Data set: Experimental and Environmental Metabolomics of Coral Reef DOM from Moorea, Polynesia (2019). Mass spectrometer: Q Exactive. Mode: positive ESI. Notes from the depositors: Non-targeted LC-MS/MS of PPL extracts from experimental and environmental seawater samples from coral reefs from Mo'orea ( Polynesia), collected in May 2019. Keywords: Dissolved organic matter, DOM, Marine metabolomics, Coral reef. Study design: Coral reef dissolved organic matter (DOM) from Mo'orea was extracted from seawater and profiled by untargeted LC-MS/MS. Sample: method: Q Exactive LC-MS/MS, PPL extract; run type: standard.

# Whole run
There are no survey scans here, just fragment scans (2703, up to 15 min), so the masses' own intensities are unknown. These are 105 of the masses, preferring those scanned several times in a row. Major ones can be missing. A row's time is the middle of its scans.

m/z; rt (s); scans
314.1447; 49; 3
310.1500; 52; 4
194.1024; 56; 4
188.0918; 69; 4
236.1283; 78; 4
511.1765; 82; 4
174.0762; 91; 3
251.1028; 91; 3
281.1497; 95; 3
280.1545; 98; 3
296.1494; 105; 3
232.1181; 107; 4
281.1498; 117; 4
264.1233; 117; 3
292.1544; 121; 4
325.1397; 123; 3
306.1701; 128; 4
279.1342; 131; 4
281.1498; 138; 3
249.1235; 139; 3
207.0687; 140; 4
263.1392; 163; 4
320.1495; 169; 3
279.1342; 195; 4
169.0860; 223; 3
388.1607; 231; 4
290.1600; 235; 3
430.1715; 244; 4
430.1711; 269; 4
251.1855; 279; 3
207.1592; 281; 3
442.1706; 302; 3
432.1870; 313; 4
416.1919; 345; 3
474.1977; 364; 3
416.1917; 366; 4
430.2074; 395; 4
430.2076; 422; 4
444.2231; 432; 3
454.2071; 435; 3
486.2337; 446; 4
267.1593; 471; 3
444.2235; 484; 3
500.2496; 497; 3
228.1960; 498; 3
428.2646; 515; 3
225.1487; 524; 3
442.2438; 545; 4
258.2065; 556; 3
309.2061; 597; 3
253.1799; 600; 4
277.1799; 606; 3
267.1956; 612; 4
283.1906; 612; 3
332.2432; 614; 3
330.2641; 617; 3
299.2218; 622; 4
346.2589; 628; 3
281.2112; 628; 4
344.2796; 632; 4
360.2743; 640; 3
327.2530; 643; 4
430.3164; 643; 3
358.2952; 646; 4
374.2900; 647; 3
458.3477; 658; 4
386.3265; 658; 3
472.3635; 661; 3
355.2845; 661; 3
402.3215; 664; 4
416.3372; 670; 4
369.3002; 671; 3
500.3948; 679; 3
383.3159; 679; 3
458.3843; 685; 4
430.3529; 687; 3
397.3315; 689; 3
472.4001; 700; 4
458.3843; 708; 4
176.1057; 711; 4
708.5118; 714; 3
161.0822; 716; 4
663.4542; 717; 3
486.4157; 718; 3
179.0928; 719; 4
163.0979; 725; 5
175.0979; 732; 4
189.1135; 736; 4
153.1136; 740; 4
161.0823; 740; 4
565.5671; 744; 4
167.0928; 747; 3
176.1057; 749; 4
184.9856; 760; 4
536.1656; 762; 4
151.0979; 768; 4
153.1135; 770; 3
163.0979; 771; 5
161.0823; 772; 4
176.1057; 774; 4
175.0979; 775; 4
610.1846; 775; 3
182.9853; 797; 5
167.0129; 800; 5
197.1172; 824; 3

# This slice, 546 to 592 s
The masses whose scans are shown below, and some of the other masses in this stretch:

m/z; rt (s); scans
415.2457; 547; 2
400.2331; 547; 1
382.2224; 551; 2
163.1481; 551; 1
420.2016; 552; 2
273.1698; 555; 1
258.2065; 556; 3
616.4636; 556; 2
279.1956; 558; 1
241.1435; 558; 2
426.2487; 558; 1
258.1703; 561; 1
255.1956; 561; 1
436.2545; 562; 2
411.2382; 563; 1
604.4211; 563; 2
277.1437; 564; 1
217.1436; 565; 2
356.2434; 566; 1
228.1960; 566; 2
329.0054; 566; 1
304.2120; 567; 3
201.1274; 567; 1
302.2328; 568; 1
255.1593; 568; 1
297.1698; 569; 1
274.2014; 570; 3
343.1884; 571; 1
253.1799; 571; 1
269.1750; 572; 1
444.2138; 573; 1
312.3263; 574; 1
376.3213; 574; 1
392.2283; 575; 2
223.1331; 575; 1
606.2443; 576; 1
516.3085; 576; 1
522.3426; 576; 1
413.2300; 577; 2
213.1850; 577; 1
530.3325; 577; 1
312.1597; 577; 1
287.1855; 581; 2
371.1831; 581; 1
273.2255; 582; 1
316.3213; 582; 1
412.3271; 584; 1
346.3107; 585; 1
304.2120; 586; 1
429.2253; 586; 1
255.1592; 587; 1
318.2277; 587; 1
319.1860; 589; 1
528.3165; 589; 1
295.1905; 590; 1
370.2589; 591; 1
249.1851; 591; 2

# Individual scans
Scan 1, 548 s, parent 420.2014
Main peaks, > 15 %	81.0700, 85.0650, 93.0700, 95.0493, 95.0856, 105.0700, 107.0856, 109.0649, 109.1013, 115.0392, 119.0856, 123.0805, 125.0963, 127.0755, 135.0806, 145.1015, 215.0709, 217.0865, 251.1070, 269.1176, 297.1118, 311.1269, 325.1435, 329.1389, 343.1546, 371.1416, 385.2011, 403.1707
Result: Likely formula C22H26O7 ([M+NH4]+, ion C22H30NO7+).
Peak formulas, by exact mass:
- 81.0700 = C6H9+
- 85.0650 = C5H9O+
- 93.0700 = C7H9+
- 95.0493 = C6H7O+
- 95.0856 = C7H11+
- 105.0700 = C8H9+
- 107.0856 = C8H11+
- 109.0649 = C7H9O+
- 109.1013 = C8H13+
- 115.0392 = C5H7O3+
- 119.0856 = C9H11+
- 123.0805 = C8H11O+
- 125.0963 = C8H13O+
- 127.0755 = C7H11O2+
- 135.0806 = C9H11O+
- 145.1015 = C11H13+
- 215.0709 = C13H11O3+
- 217.0865 = C13H13O3+
- 269.1176 = C17H17O3+
- 325.1435 = C20H21O4+
- 329.1389 = C19H21O5+
- 343.1546 = C20H23O5+

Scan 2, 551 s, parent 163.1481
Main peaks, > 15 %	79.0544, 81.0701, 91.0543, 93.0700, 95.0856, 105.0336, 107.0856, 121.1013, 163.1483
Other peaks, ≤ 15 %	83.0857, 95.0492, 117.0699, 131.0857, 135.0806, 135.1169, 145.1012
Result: Ion formula C12H19+; adduct and structure open. Possibly formed in the source.
Peak formulas, by exact mass:
- 79.0544 = C6H7+
- 81.0701 = C6H9+
- 83.0857 = C6H11+
- 91.0543 = C7H7+
- 93.0700 = C7H9+
- 95.0856 = C7H11+
- 107.0856 = C8H11+
- 121.1013 = C9H13+
- 135.1169 = C10H15+
- 163.1483 = C12H19+ (precursor)

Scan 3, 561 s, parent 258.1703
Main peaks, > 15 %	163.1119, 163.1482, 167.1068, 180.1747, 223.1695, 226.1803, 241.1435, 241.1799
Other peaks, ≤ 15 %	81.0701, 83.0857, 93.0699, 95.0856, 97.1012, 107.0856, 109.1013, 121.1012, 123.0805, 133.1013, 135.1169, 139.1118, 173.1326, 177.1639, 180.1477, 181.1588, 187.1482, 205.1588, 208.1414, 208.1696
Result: Best ion formula, uncertain: C13H24NO4+.
Peak formulas, by exact mass:
- 81.0701 = C6H9+
- 83.0857 = C6H11+
- 93.0699 = C7H9+
- 95.0856 = C7H11+
- 97.1012 = C7H13+
- 107.0856 = C8H11+
- 109.1013 = C8H13+
- 121.1012 = C9H13+
- 123.0805 = C8H11O+
- 133.1013 = C10H13+
- 135.1169 = C10H15+
- 139.1118 = C9H15O+
- 163.1119 = C11H15O+
- 163.1482 = C12H19+
- 167.1068 = C10H15O2+
- 180.1747 = C12H22N+
- 181.1588 = C12H21O+
- 241.1435 = C13H21O4+

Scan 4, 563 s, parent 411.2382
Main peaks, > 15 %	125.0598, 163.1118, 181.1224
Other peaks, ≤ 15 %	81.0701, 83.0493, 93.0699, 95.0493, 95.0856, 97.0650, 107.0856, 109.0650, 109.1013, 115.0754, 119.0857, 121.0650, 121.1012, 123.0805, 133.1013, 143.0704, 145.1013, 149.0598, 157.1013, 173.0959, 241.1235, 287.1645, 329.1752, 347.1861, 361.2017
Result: Likely formula C22H34O7 ([M+H]+, ion C22H35O7+).
Peak formulas, by exact mass:
- 81.0701 = C6H9+
- 83.0493 = C5H7O+
- 93.0699 = C7H9+
- 95.0493 = C6H7O+
- 95.0856 = C7H11+
- 97.0650 = C6H9O+
- 107.0856 = C8H11+
- 109.0650 = C7H9O+
- 109.1013 = C8H13+
- 115.0754 = C6H11O2+
- 119.0857 = C9H11+
- 121.0650 = C8H9O+
- 121.1012 = C9H13+
- 123.0805 = C8H11O+
- 125.0598 = C7H9O2+
- 133.1013 = C10H13+
- 143.0704 = C7H11O3+
- 145.1013 = C11H13+
- 149.0598 = C9H9O2+
- 157.1013 = C12H13+
- 163.1118 = C11H15O+
- 173.0959 = C12H13O+
- 181.1224 = C11H17O2+
- 329.1752 = C20H25O4+
- 347.1861 = C20H27O5+
- 361.2017 = C21H29O5+

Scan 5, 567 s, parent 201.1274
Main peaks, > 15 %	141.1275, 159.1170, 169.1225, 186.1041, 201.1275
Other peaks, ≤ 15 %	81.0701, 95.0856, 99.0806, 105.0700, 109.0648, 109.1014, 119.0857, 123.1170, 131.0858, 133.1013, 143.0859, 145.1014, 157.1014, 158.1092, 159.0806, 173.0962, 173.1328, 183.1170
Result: Ion formula C14H17O+; adduct and structure open.
Peak formulas, by exact mass:
- 81.0701 = C6H9+
- 95.0856 = C7H11+
- 99.0806 = C6H11O+
- 105.0700 = C8H9+
- 109.0648 = C7H9O+
- 109.1014 = C8H13+
- 119.0857 = C9H11+
- 131.0858 = C10H11+
- 133.1013 = C10H13+
- 143.0859 = C11H11+
- 145.1014 = C11H13+
- 157.1014 = C12H13+
- 159.0806 = C11H11O+
- 159.1170 = C12H15+
- 173.0962 = C12H13O+
- 173.1328 = C13H17+
- 183.1170 = C14H15+
- 186.1041 = C13H14O+•
- 201.1275 = C14H17O+ (precursor)

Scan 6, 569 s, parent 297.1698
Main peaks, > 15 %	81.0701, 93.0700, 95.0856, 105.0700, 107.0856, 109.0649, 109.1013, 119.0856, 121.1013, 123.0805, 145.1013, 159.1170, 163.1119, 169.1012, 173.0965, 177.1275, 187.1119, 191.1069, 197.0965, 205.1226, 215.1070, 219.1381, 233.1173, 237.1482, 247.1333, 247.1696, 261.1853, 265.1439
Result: Likely formula C16H24O5 ([M+H]+, ion C16H25O5+).
Peak formulas, by exact mass:
- 81.0701 = C6H9+
- 93.0700 = C7H9+
- 95.0856 = C7H11+
- 105.0700 = C8H9+
- 107.0856 = C8H11+
- 109.0649 = C7H9O+
- 109.1013 = C8H13+
- 119.0856 = C9H11+
- 121.1013 = C9H13+
- 123.0805 = C8H11O+
- 145.1013 = C11H13+
- 159.1170 = C12H15+
- 163.1119 = C11H15O+
- 169.1012 = C13H13+
- 177.1275 = C12H17O+
- 187.1119 = C13H15O+
- 191.1069 = C12H15O2+
- 197.0965 = C14H13O+
- 205.1226 = C13H17O2+
- 215.1070 = C14H15O2+
- 219.1381 = C14H19O2+
- 233.1173 = C14H17O3+
- 237.1482 = C14H21O3+
- 247.1333 = C15H19O3+
- 265.1439 = C15H21O4+

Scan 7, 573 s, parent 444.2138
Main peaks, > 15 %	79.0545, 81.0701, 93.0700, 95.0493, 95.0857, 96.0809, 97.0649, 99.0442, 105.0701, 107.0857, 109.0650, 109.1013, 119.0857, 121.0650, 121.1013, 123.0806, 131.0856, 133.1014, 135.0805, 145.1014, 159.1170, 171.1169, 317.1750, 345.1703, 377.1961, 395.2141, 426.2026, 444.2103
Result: Losses from the precursor: H2O to 426.2026. Formula candidates: C23H30N3O6+, score 0.50. If right, neutral C23H29N3O6, [M+H]+. If C23H30N3O6+: assigned product ions: 426.2026 C23H28N3O5+, 377.1961 C21H29O6+, 345.1703 C20H25O5+, 317.1750 C19H25O4+, 171.1169 C13H15+, 159.1170 C12H15+, 145.1014 C11H13+, 135.0805 C9H11O+, 133.1014 C10H13+, 131.0856 C10H11+, 123.0806 C8H11O+, 121.1013 C9H13+, 121.0650 C8H9O+, 119.0857 C9H11+, 109.1013 C8H13+, 109.0650 C7H9O+, 107.0857 C8H11+, 105.0701 C8H9+, 99.0442 C5H7O2+, 97.0649 C6H9O+, 96.0809 C6H10N+, 95.0857 C7H11+, 95.0493 C6H7O+, 93.0700 C7H9+, 81.0701 C6H9+, 79.0545 C6H7+.

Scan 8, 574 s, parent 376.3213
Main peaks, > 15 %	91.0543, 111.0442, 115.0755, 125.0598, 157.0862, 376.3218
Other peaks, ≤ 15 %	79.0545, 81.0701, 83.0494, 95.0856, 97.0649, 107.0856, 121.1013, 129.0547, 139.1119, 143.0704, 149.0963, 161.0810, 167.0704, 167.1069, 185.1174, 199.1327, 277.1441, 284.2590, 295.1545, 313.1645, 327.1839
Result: Small ions: 167.1069 C10H15O2+, 167.0704 C9H11O3+, 161.0810 C7H13O4+, 157.0862 C8H13O3+, 149.0963 C10H13O+, 143.0704 C7H11O3+, 129.0547 C6H9O3+, 125.0598 C7H9O2+, 115.0755 C6H11O2+, 111.0442 C6H7O2+, 107.0856 C8H11+, 97.0649 C6H9O+, 91.0543 C7H7+, 83.0494 C5H7O+, 81.0701 C6H9+, 79.0545 C6H7+. Often a marker: 91.0543 (benzyl or tropylium); isomers are possible.

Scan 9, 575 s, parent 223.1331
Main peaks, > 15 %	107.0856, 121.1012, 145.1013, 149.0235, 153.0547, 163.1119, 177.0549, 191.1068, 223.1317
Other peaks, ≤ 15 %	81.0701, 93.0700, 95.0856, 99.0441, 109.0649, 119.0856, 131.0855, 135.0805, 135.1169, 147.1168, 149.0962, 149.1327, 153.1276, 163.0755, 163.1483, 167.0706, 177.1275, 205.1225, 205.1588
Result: Likely formula C13H18O3 ([M+H]+, ion C13H19O3+).
Peak formulas, by exact mass:
- 81.0701 = C6H9+
- 93.0700 = C7H9+
- 95.0856 = C7H11+
- 99.0441 = C5H7O2+
- 107.0856 = C8H11+
- 109.0649 = C7H9O+
- 119.0856 = C9H11+
- 121.1012 = C9H13+
- 131.0855 = C10H11+
- 135.0805 = C9H11O+
- 135.1169 = C10H15+
- 145.1013 = C11H13+
- 147.1168 = C11H15+
- 149.0962 = C10H13O+
- 149.1327 = C11H17+
- 153.0547 = C8H9O3+
- 153.1276 = C10H17O+
- 163.0755 = C10H11O2+
- 163.1119 = C11H15O+
- 167.0706 = C9H11O3+
- 177.1275 = C12H17O+
- 191.1068 = C12H15O2+
- 205.1225 = C13H17O2+
- 223.1317 = C13H19O3+ (precursor)

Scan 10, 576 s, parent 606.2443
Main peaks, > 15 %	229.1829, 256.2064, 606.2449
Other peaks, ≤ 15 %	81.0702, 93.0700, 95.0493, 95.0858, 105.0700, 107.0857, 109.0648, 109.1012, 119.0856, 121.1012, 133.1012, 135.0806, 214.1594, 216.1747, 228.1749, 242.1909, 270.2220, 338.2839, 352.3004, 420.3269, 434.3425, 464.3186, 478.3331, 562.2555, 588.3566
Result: Losses from the precursor: CO2 to 562.2555. Small ions: 135.0806 C9H11O+, 121.1012 C9H13+, 119.0856 C9H11+, 109.1012 C8H13+, 109.0648 C7H9O+, 107.0857 C8H11+, 105.0700 C8H9+, 95.0858 C7H11+, 95.0493 C6H7O+, 93.0700 C7H9+, 81.0702 C6H9+.

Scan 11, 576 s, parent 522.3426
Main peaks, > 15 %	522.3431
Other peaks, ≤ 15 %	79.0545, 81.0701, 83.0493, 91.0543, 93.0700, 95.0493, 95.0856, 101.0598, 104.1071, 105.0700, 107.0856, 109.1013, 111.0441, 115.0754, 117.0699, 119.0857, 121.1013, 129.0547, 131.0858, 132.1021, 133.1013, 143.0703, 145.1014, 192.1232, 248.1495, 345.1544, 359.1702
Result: Ion formula C29H48NO7+; adduct and structure open. A better scan would help confirm this.
Peak formulas, by exact mass:
- 79.0545 = C6H7+
- 81.0701 = C6H9+
- 83.0493 = C5H7O+
- 91.0543 = C7H7+
- 93.0700 = C7H9+
- 95.0493 = C6H7O+
- 95.0856 = C7H11+
- 101.0598 = C5H9O2+
- 104.1071 = C5H14NO+
- 105.0700 = C8H9+
- 107.0856 = C8H11+
- 109.1013 = C8H13+
- 111.0441 = C6H7O2+
- 115.0754 = C6H11O2+
- 117.0699 = C9H9+
- 119.0857 = C9H11+
- 121.1013 = C9H13+
- 129.0547 = C6H9O3+
- 131.0858 = C10H11+
- 132.1021 = C6H14NO2+
- 133.1013 = C10H13+
- 143.0703 = C7H11O3+
- 145.1014 = C11H13+
- 192.1232 = C8H18NO4+
- 248.1495 = C11H22NO5+
- 522.3431 = C29H48NO7+ (precursor)

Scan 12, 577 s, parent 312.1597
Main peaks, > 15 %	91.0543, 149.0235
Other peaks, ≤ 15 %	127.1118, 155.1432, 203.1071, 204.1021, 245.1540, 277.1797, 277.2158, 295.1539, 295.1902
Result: Best ion formula, uncertain: C19H22NO3+.
Peak formulas, by exact mass:
- 91.0543 = C7H7+
- 127.1118 = C8H15O+
- 149.0235 = C8H5O3+
- 203.1071 = C13H15O2+
- 204.1021 = C12H14NO2+
- 245.1540 = C16H21O2+

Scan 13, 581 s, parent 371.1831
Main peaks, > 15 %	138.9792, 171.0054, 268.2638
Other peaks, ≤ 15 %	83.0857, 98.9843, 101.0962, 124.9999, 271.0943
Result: Likely formula C15H31O8P ([M+H]+, ion C15H32O8P+). Some main peaks are unassigned, so the spectrum may be mixed.

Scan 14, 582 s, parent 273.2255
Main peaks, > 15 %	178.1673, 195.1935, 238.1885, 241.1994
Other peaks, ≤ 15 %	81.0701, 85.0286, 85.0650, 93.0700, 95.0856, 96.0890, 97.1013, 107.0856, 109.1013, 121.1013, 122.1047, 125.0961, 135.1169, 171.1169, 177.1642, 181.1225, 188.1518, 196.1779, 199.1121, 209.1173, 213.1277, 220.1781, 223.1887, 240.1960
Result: Ion formula C15H30NO3+; adduct and structure open. The selected precursor is its M+1 isotope peak.

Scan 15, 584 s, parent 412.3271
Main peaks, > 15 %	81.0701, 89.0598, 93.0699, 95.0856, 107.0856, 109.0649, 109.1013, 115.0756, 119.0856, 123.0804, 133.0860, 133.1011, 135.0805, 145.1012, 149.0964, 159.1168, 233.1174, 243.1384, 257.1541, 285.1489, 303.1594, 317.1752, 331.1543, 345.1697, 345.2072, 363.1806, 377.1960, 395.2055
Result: Likely formula C20H42O7 ([M+NH4]+, ion C20H46NO7+). Likely class: Organooxygen compounds. A better scan would help confirm this.
Structure candidates for C20H42O7 [M+NH4]+, most likely first:
- CCCCCCCCOCCOCCOCCOCCOCCOCCO: 0.39
- CCCCC(CC)COCCOCCOCCOCCOCCOCCO: 0.03
- something else: 0.58
Peak formulas, by exact mass:
- 81.0701 = C6H9+
- 89.0598 = C4H9O2+
- 93.0699 = C7H9+
- 95.0856 = C7H11+
- 107.0856 = C8H11+
- 109.0649 = C7H9O+
- 109.1013 = C8H13+
- 115.0756 = C6H11O2+
- 119.0856 = C9H11+
- 123.0804 = C8H11O+
- 133.0860 = C6H13O3+
- 133.1011 = C10H13+
- 135.0805 = C9H11O+
- 145.1012 = C11H13+
- 149.0964 = C10H13O+
- 159.1168 = C12H15+

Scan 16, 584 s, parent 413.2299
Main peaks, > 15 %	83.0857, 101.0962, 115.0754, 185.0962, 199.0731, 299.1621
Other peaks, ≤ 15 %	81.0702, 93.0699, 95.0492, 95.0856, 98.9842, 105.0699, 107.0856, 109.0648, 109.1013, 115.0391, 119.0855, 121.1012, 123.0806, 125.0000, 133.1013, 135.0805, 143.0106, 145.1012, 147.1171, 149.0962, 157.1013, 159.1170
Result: Likely formula C18H37O8P ([M+H]+, ion C18H38O8P+). Likely class: Organic phosphoric acids and derivatives.
Peak formulas, by exact mass:
- 81.0702 = C6H9+
- 83.0857 = C6H11+
- 93.0699 = C7H9+
- 95.0492 = C6H7O+
- 95.0856 = C7H11+
- 98.9842 = H4O4P+
- 101.0962 = C6H13O+
- 105.0699 = C8H9+
- 107.0856 = C8H11+
- 109.0648 = C7H9O+
- 109.1013 = C8H13+
- 115.0391 = C5H7O3+
- 115.0754 = C6H11O2+
- 119.0855 = C9H11+
- 121.1012 = C9H13+
- 123.0806 = C8H11O+
- 125.0000 = C2H6O4P+
- 133.1013 = C10H13+
- 135.0805 = C9H11O+
- 143.0106 = C2H8O5P+
- 145.1012 = C11H13+
- 147.1171 = C11H15+
- 149.0962 = C10H13O+
- 157.1013 = C12H13+
- 159.1170 = C12H15+
- 185.0962 = C13H13O+
- 199.0731 = C6H16O5P+
- 299.1621 = C12H28O6P+

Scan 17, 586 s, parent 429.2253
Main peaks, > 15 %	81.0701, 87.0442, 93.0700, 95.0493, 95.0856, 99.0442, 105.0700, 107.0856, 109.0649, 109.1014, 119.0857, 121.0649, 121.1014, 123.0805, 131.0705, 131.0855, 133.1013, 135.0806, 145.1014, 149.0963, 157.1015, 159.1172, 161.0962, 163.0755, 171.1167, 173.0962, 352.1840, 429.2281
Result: Likely formula C23H34O6 ([M+Na]+, ion C23H34NaO6+). Another ion of the same compound would help confirm this.
Peak formulas, by exact mass:
- 81.0701 = C6H9+
- 87.0442 = C4H7O2+
- 93.0700 = C7H9+
- 95.0493 = C6H7O+
- 95.0856 = C7H11+
- 99.0442 = C5H7O2+
- 105.0700 = C8H9+
- 107.0856 = C8H11+
- 109.0649 = C7H9O+
- 109.1014 = C8H13+
- 119.0857 = C9H11+
- 121.0649 = C8H9O+
- 121.1014 = C9H13+
- 123.0805 = C8H11O+
- 131.0705 = C6H11O3+
- 131.0855 = C10H11+
- 133.1013 = C10H13+
- 135.0806 = C9H11O+
- 145.1014 = C11H13+
- 149.0963 = C10H13O+
- 157.1015 = C12H13+
- 159.1172 = C12H15+
- 161.0962 = C11H13O+
- 163.0755 = C10H11O2+
- 171.1167 = C13H15+
- 173.0962 = C12H13O+
- 429.2281 = C23H34NaO6+ (precursor)

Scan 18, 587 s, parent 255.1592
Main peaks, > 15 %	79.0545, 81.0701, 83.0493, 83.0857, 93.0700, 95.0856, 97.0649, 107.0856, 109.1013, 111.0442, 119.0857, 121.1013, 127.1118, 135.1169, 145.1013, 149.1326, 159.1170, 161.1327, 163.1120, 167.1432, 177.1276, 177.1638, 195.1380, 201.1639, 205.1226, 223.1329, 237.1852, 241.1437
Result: Ion formula C14H23O4+; adduct and structure open. Possibly formed in the source.
Peak formulas, by exact mass:
- 79.0545 = C6H7+
- 81.0701 = C6H9+
- 83.0493 = C5H7O+
- 83.0857 = C6H11+
- 93.0700 = C7H9+
- 95.0856 = C7H11+
- 97.0649 = C6H9O+
- 107.0856 = C8H11+
- 109.1013 = C8H13+
- 111.0442 = C6H7O2+
- 119.0857 = C9H11+
- 121.1013 = C9H13+
- 127.1118 = C8H15O+
- 135.1169 = C10H15+
- 145.1013 = C11H13+
- 149.1326 = C11H17+
- 159.1170 = C12H15+
- 161.1327 = C12H17+
- 163.1120 = C11H15O+
- 167.1432 = C11H19O+
- 177.1276 = C12H17O+
- 177.1638 = C13H21+
- 195.1380 = C12H19O2+
- 205.1226 = C13H17O2+
- 223.1329 = C13H19O3+
- 241.1437 = C13H21O4+

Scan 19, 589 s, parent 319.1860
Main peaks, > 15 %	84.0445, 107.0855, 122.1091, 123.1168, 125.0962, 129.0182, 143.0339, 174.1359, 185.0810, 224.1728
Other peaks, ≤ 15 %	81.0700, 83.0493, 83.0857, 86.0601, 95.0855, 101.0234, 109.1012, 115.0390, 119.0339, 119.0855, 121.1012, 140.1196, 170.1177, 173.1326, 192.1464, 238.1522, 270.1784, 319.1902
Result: Small ions: 170.1177 C9H16NO2+, 143.0339 C6H7O4+, 129.0182 C5H5O4+, 125.0962 C8H13O+, 123.1168 C9H15+, 115.0390 C5H7O3+, 107.0855 C8H11+, 101.0234 C4H5O3+, 95.0855 C7H11+, 86.0601 C4H8NO+, 84.0445 C4H6NO+, 83.0857 C6H11+, 83.0493 C5H7O+, 81.0700 C6H9+. Often a marker: 84.0445 (glutamate or glutamine fragment); isomers are possible.

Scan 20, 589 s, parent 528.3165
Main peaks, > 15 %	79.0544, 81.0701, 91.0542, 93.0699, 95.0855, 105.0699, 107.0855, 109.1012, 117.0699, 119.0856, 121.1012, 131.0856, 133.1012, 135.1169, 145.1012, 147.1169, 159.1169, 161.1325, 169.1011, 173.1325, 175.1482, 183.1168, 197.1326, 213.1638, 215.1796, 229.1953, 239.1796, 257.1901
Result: Best ion formula, uncertain: C27H46NO9+.
Peak formulas, by exact mass:
- 79.0544 = C6H7+
- 81.0701 = C6H9+
- 91.0542 = C7H7+
- 93.0699 = C7H9+
- 95.0855 = C7H11+
- 105.0699 = C8H9+
- 107.0855 = C8H11+
- 109.1012 = C8H13+
- 117.0699 = C9H9+
- 119.0856 = C9H11+
- 121.1012 = C9H13+
- 131.0856 = C10H11+
- 133.1012 = C10H13+
- 135.1169 = C10H15+
- 145.1012 = C11H13+
- 147.1169 = C11H15+
- 159.1169 = C12H15+
- 161.1325 = C12H17+
- 169.1011 = C13H13+
- 173.1325 = C13H17+
- 175.1482 = C13H19+
- 183.1168 = C14H15+
- 197.1326 = C15H17+
- 213.1638 = C16H21+
- 215.1796 = C16H23+
- 229.1953 = C17H25+
- 239.1796 = C18H23+
- 257.1901 = C18H25O+

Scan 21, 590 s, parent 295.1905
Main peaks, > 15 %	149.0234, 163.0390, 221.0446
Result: Best ion formula, uncertain: C17H27O4+.
Peak formulas, by exact mass:
- 149.0234 = C8H5O3+

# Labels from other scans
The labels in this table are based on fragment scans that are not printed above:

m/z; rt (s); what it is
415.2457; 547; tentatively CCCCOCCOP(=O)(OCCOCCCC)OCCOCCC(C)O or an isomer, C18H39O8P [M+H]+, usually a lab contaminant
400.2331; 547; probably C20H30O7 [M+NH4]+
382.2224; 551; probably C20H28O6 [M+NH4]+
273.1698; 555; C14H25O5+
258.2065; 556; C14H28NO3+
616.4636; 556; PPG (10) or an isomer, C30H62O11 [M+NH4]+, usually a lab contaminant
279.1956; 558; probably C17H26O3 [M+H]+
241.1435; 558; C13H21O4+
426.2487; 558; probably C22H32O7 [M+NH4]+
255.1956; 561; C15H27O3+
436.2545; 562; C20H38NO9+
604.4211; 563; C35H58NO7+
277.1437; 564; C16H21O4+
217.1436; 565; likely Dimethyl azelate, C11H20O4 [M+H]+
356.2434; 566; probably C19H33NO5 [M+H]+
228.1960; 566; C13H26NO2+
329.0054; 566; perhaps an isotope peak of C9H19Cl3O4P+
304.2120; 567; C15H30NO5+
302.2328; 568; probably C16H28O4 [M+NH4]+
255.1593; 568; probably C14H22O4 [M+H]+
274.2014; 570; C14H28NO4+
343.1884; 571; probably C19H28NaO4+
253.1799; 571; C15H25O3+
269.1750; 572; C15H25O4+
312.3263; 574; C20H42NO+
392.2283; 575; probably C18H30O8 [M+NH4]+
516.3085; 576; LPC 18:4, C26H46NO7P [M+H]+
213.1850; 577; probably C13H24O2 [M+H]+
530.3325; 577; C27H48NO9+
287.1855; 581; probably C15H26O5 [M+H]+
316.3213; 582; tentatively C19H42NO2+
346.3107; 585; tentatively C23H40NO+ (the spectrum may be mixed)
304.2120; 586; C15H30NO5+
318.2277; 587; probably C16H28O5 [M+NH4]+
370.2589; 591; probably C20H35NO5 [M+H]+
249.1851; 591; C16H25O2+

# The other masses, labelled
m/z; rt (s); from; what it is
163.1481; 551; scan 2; C12H19+
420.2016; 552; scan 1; probably C22H26O7 [M+NH4]+
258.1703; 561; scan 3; tentatively C13H24NO4+
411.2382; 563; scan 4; probably C22H34O7 [M+H]+
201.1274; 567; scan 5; C14H17O+
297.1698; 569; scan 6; probably C16H24O5 [M+H]+
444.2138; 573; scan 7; unknown
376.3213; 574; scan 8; unknown
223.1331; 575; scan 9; probably C13H18O3 [M+H]+
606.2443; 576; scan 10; unknown
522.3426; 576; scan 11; probably C29H48NO7+
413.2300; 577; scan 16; probably C18H37O8P [M+H]+
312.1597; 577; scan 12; tentatively C19H22NO3+
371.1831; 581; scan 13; probably C15H31O8P [M+H]+ (the spectrum may be mixed)
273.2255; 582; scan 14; perhaps an isotope peak of C15H30NO3+
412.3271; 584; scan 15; probably C20H42O7 [M+NH4]+
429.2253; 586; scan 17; probably C23H34O6 [M+Na]+
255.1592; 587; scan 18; C14H23O4+
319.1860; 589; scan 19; unknown
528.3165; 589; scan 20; tentatively C27H46NO9+
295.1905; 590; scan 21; tentatively C17H27O4+